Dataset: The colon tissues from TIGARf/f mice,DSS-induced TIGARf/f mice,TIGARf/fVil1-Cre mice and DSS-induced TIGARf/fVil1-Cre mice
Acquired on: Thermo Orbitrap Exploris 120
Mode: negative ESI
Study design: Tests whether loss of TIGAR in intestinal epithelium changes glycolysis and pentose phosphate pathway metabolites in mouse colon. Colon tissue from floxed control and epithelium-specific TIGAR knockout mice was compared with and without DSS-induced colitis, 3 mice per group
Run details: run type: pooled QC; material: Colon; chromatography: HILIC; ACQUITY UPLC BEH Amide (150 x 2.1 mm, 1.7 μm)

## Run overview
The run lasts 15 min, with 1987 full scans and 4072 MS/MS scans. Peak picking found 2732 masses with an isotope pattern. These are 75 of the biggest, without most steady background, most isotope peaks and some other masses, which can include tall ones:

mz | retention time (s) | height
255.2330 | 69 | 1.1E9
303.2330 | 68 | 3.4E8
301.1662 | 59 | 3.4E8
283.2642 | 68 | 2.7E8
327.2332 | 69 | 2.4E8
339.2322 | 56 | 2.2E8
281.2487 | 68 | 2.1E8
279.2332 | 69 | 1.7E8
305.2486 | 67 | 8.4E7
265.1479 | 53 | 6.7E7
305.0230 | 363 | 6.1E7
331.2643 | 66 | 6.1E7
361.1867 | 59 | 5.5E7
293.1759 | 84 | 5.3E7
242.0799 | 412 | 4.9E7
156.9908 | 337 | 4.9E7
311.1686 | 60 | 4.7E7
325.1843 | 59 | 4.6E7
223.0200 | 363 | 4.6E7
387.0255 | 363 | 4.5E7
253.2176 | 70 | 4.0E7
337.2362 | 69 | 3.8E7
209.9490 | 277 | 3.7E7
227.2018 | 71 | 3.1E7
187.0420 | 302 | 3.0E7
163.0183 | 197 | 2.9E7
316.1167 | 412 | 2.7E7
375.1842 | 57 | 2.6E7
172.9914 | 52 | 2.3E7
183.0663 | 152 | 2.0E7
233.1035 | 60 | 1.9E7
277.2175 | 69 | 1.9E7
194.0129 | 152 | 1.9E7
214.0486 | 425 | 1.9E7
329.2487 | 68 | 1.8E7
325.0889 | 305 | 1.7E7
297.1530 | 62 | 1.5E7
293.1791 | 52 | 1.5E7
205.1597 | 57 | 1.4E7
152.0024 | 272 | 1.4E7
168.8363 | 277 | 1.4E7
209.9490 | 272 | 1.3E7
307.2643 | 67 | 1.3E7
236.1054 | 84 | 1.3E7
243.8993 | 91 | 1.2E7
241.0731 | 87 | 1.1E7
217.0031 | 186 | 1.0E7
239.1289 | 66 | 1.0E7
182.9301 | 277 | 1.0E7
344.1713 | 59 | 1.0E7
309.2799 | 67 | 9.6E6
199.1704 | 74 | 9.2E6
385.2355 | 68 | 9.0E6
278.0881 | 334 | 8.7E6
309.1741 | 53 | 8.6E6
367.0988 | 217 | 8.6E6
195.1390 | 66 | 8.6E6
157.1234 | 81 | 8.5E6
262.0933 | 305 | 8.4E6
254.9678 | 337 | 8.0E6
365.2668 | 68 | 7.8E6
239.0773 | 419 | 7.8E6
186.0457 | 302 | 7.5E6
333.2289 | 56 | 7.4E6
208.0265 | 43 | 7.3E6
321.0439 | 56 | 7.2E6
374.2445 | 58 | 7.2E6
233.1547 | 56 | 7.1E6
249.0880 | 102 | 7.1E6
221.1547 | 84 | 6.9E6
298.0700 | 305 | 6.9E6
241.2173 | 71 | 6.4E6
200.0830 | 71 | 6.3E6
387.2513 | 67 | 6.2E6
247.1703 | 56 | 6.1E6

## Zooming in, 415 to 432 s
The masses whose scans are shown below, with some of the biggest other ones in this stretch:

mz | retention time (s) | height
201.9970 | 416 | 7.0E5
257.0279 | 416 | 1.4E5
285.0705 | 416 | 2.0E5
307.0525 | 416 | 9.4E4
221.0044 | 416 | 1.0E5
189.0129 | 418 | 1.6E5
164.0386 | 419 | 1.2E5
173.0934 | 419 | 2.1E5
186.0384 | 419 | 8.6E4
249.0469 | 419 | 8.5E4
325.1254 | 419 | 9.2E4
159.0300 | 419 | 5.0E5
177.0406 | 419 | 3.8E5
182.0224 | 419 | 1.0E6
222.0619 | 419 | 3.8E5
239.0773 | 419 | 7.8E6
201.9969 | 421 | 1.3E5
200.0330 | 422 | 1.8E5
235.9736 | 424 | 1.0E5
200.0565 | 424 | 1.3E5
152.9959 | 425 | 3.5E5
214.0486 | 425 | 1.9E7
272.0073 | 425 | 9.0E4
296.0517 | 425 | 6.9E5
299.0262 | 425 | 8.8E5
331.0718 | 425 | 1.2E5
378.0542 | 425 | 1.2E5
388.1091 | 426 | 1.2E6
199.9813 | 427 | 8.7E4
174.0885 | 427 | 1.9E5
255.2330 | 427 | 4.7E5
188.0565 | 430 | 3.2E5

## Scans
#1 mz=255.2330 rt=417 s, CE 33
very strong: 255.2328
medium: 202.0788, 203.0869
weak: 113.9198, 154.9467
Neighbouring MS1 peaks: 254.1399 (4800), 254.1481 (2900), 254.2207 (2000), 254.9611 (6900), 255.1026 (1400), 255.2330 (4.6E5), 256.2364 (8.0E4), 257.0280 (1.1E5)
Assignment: C16H31O2-; most likely C16H32O2 as [M-H]-. No structure assigned.

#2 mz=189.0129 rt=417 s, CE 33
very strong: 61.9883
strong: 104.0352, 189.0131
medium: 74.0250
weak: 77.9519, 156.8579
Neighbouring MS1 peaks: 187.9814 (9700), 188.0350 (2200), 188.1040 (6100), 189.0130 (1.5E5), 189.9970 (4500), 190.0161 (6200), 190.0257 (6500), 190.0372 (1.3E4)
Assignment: No annotation.

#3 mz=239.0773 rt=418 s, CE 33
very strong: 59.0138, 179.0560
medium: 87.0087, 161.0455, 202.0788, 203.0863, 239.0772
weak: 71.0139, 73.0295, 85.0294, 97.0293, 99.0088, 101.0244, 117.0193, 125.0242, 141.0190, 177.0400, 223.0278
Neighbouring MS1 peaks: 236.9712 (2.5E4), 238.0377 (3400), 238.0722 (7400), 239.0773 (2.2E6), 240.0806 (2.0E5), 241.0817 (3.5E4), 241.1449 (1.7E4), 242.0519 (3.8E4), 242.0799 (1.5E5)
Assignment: The ion is C8H15O8-. Class: Organooxygen compounds.
Peak assignments: 59.0138 C2H3O2- (loss of C6H12O6); 87.0087 C3H3O3- (loss of C5H12O5); 161.0455 C6H9O5- (loss of C2H6O3); 179.0560 C6H11O6- (loss of C2H4O2); 239.0772 C8H15O8- precursor

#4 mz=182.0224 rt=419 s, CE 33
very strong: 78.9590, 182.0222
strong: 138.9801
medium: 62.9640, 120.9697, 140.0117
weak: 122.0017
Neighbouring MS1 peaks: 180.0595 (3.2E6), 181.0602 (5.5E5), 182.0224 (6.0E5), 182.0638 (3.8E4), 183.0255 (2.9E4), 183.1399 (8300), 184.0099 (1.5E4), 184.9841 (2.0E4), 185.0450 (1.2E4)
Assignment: The ion is C4H9NO5P-.
Peak assignments: 78.9590 O3P- (loss of C4H9NO2); 120.9697 C2H2O4P- (loss of C2H7NO); 138.9801 C2H4O5P- (loss of C2H5N); 140.0117 C2H7NO4P- (loss of C2H2O); 182.0222 C4H9NO5P- precursor

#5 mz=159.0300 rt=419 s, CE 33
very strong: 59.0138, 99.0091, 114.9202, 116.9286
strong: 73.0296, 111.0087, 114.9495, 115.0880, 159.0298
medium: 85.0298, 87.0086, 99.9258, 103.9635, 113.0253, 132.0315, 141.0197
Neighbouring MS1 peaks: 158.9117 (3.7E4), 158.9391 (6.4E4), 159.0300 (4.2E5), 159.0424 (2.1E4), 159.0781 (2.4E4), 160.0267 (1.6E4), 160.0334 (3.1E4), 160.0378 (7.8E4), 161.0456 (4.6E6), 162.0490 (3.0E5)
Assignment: The ion is C6H7O5-.

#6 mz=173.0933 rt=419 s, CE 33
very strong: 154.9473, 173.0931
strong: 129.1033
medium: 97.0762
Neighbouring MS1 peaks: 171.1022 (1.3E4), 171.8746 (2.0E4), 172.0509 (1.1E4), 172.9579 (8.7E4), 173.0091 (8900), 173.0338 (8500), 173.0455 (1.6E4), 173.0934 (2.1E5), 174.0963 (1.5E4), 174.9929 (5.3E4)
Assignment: C7H13N2O3-; most likely C7H14N2O3 as [M-H]-. No structure assigned.

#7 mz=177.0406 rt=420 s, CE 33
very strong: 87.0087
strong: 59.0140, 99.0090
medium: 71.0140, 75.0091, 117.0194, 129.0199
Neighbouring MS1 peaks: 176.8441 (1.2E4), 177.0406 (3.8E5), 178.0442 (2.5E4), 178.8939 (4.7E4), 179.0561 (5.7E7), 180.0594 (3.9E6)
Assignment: The ion is C6H9O6-.
Peak assignments: 59.0140 C2H3O2- (loss of C4H6O4); 71.0140 C3H3O2- (loss of C3H6O4); 75.0091 C2H3O3- (loss of C4H6O3); 87.0087 C3H3O3- (loss of C3H6O3); 99.0090 C4H3O3- (loss of C2H6O3); 117.0194 C4H5O4- (loss of C2H4O2); 129.0199 C5H5O4- (loss of CH4O2)

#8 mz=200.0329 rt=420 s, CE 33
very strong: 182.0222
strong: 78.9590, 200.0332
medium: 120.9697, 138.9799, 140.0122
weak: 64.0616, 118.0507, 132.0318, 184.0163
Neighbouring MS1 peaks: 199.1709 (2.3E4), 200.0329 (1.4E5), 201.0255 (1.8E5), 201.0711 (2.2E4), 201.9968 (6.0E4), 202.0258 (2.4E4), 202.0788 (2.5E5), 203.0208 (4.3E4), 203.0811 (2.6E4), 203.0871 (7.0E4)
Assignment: C4H11NO6P-; most likely C4H12NO6P as [M-H]-. No structure assigned.
Peak assignments: 78.9590 O3P- (loss of C4H11NO3); 120.9697 C2H2O4P-; 138.9799 C2H4O5P- (loss of C2H7NO); 140.0122 C2H7NO4P- (loss of C2H4O2); 182.0222 C4H9NO5P- (loss of H2O); 200.0332 C4H11NO6P- precursor
Chance of each structure for C4H12NO6P [M-H]-: NCCOP(=O)(O)OCC(O)O (in silico): 0.12; not listed: 0.88

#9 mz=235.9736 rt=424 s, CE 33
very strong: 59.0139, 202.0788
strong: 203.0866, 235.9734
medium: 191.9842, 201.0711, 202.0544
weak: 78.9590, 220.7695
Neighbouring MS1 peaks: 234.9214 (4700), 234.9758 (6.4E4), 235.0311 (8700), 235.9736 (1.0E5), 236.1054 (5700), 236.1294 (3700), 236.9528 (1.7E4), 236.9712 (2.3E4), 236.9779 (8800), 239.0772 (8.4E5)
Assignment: Losses from the precursor: CO2 to 191.9842.

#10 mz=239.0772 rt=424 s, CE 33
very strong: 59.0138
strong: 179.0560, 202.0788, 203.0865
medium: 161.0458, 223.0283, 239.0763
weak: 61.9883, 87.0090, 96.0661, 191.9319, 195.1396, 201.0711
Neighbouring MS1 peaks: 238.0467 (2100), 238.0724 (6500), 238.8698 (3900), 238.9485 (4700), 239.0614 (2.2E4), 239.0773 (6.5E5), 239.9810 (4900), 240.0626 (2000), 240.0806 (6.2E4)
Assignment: The ion is C8H15O8-.
Peak assignments: 59.0138 C2H3O2- (loss of C6H12O6); 161.0458 C6H9O5- (loss of C2H6O3); 179.0560 C6H11O6- (loss of C2H4O2); 239.0763 C8H15O8- precursor

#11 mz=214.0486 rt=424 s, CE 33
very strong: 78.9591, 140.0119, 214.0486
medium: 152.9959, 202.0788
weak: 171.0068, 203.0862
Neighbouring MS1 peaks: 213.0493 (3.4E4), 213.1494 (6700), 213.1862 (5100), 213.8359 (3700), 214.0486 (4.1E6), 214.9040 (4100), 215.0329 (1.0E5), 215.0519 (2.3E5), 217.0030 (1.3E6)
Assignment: The ion is C5H13NO6P-. Class: Glycerophospholipids.
Peak assignments: 78.9591 O3P- (loss of C5H13NO3); 140.0119 C2H7NO4P- (loss of C3H6O2); 152.9959 C3H6O5P- (loss of C2H7NO); 214.0486 C5H13NO6P- precursor

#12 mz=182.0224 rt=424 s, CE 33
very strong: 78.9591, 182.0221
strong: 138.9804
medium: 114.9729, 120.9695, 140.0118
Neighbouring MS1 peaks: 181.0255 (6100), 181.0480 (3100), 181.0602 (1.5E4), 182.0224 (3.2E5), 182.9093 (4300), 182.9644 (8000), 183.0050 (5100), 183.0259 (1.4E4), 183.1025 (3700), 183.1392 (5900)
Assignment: The ion is C4H9NO5P-.
Peak assignments: 78.9591 O3P- (loss of C4H9NO2); 120.9695 C2H2O4P- (loss of C2H7NO); 138.9804 C2H4O5P- (loss of C2H5N); 140.0118 C2H7NO4P- (loss of C2H2O); 182.0221 C4H9NO5P- precursor

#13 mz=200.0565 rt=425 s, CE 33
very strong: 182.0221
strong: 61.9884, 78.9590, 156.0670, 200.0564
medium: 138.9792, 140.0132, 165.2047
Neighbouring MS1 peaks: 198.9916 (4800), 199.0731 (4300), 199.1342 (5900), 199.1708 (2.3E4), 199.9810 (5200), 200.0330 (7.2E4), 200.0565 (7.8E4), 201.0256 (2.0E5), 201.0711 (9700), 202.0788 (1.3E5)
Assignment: Losses from the precursor: CO2 to 156.0670. Small ions: 156.0670 C7H10NO3-. The spectrum may be mixed.

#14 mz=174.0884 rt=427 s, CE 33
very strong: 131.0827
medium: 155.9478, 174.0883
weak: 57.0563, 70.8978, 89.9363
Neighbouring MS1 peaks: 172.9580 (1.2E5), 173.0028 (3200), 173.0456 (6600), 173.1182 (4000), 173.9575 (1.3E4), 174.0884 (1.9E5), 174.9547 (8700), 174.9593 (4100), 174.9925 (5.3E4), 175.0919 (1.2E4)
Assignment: C6H12N3O3-; most likely C6H13N3O3 as [M-H]-. No structure assigned. Class: Carboxylic acids and derivatives.
Peak assignments: 131.0827 C5H11N2O2- (loss of HNCO); 174.0883 C6H12N3O3- precursor
Chance of each structure for C6H13N3O3 [M-H]-: Citrulline, NC(=O)NCCCC(N)C(=O)O: 0.37; not listed: 0.63

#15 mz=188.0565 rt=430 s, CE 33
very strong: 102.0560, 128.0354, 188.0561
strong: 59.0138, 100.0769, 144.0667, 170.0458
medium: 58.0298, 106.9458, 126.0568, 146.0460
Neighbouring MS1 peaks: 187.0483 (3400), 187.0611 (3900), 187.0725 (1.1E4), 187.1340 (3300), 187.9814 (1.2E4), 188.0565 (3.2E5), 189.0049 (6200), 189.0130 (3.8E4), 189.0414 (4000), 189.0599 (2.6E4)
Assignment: [M-H]- of N-acetyl-dl-glutamic acid (C7H11NO5); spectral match. CC(=O)NC(CCC(=O)O)C(=O)O. Class: Organic acids and derivatives / Carboxylic acids and derivatives.
Peak assignments: 58.0298 C2H4NO- (loss of C5H6O4); 59.0138 C2H3O2- acetate or sugar cross-ring ion; 100.0769 C5H10NO- (loss of C2O4); 102.0560 C4H8NO2- (loss of C3H2O3); 126.0568 C6H8NO2- (loss of CH2O3); 128.0354 C5H6NO3- from *CC(NC(C)=O)C(=O)O; 144.0667 C6H10NO3- (loss of CO2); 146.0460 C5H8NO4- (loss of C2H2O); 170.0458 C7H8NO4- (loss of H2O); 188.0561 C7H10NO5- precursor

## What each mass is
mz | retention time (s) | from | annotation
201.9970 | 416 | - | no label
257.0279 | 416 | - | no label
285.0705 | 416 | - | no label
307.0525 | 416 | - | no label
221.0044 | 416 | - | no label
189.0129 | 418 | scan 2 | no label
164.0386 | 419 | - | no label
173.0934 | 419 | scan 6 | probably C7H14N2O3 [M-H]-
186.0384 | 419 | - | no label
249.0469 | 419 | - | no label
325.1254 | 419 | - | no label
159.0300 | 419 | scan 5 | probably C6H7O5-
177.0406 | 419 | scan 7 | C6H9O6-
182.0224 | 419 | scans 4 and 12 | C4H9NO5P-
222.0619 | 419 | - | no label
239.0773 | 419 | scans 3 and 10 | C8H15O8-
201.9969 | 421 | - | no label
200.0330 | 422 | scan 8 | probably C4H12NO6P [M-H]-
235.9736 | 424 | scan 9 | no label
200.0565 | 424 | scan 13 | no label
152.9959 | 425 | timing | probably an in-source fragment of the molecule that gives 214.0486 (C5H13NO6P-)
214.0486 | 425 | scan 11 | C5H13NO6P-
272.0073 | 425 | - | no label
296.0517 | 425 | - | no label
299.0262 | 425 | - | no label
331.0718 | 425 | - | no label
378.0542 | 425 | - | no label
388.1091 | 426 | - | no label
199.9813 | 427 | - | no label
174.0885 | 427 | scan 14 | probably C6H13N3O3 [M-H]-
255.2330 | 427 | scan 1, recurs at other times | probably C16H32O2 [M-H]- (perhaps background, or a peak's tail)
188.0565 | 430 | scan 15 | putatively N-acetyl-dl-glutamic acid, C7H11NO5 [M-H]-